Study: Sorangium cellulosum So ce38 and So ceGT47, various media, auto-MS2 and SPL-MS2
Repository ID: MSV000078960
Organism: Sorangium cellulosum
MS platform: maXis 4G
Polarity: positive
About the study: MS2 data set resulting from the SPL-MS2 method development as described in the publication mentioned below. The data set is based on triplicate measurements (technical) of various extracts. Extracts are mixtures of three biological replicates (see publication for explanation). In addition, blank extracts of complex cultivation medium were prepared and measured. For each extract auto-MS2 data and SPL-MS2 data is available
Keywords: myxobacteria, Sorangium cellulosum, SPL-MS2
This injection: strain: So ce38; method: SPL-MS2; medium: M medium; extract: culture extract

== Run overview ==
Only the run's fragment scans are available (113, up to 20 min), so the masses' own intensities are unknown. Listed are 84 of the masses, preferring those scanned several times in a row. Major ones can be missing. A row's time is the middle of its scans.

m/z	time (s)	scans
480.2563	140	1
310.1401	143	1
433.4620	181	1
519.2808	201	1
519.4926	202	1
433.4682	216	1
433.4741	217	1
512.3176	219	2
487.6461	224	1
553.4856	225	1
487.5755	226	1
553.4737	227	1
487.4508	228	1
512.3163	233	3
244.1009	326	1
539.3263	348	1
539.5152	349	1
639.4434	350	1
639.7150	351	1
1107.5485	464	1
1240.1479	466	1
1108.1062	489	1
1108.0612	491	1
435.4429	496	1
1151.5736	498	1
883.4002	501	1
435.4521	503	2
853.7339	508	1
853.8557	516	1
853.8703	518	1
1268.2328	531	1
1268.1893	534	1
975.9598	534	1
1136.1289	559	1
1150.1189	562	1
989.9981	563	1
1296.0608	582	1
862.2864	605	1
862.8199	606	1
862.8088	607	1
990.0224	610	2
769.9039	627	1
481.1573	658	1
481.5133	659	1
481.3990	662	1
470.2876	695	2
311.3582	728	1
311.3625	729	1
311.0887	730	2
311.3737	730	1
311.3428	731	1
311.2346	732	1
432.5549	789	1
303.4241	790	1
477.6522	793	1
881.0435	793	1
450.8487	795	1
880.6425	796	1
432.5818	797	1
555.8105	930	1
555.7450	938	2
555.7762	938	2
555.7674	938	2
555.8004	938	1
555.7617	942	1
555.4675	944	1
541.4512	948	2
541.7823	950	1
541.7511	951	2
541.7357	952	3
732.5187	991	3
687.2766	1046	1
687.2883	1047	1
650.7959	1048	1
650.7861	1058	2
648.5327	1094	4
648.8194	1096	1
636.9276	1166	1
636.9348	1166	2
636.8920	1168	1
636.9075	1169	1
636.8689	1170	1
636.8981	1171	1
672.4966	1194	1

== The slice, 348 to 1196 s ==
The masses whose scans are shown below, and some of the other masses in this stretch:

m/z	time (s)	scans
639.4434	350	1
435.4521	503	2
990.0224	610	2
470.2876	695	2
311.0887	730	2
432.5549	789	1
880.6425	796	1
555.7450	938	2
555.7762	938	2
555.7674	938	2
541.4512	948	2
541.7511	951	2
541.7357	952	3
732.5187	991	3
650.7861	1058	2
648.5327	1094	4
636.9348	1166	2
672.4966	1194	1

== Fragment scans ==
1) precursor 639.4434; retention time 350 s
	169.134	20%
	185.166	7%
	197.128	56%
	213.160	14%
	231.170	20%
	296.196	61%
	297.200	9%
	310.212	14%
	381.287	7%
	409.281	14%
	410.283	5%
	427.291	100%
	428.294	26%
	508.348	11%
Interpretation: Not annotated.

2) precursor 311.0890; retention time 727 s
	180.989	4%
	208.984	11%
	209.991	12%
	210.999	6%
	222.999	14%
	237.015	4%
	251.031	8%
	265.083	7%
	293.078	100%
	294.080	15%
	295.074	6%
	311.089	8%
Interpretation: Ranked ion formulas (unconfirmed): C11H20O8P+ 0.62. If right, neutral C11H19O8P, [M+H]+. If C11H20O8P+: assigned ions: 293.078 C11H18O7P+, 265.083 C10H18O6P+, 251.031 C8H12O7P+, 237.015 C7H10O7P+, 222.999 C6H8O7P+, 210.999 C5H8O7P+, 208.984 C5H6O7P+, 180.989 C4H6O6P+. Losses from the precursor: H2O to 293.078.

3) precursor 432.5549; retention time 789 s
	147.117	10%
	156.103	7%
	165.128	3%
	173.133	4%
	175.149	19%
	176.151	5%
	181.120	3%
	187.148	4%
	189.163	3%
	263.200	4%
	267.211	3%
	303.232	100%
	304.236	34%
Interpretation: Fragments with one fitting formula: 156.103 C8H14NO2+, 147.117 C11H15+.

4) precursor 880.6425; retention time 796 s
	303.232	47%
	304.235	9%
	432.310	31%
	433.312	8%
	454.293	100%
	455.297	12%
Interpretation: Tentative composition C52H86N3O8+. This ion alone may not settle the call.
Peak formulas, by exact mass: 432.310: C26H42NO4+; 303.232: C20H31O2+

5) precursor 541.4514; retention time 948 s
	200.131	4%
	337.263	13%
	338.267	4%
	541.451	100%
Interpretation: Tentative composition C38H57N2+. This scan alone may not settle the call.
Peak formulas, by exact mass: 541.451: C38H57N2+ precursor; 337.263: C23H33N2+; 200.131: C13H16N2+•
Structure candidates for C38H56N2 [M+H]+, most likely first: Sandacrabin A, CC(C)=CCCC(C)=CCCC(C)=CCn1c(C=C(C)CCC=C(C)CCC=C(C)C)nc2cc(C)c(C)cc21, p=14%; not listed, p=86%

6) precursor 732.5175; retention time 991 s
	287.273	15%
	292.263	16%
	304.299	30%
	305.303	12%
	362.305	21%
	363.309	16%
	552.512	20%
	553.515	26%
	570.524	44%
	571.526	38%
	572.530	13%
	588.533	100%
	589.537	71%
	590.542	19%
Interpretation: Ranked ion formulas (unconfirmed): C39H75NO9P+ 0.21.

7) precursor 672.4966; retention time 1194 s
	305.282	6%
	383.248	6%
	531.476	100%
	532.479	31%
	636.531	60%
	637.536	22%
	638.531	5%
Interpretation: Composition C37H71NO7P+; not identified further.

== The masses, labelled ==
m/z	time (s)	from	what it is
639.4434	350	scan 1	no label
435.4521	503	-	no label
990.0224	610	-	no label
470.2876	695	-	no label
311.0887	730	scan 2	no label
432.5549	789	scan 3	no label
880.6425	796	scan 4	tentatively C52H86N3O8+
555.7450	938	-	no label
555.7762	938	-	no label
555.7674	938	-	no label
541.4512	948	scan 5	tentatively C38H57N2+
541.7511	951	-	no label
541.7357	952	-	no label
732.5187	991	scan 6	no label
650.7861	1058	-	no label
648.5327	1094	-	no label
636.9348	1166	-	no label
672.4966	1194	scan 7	probably C37H71NO7P+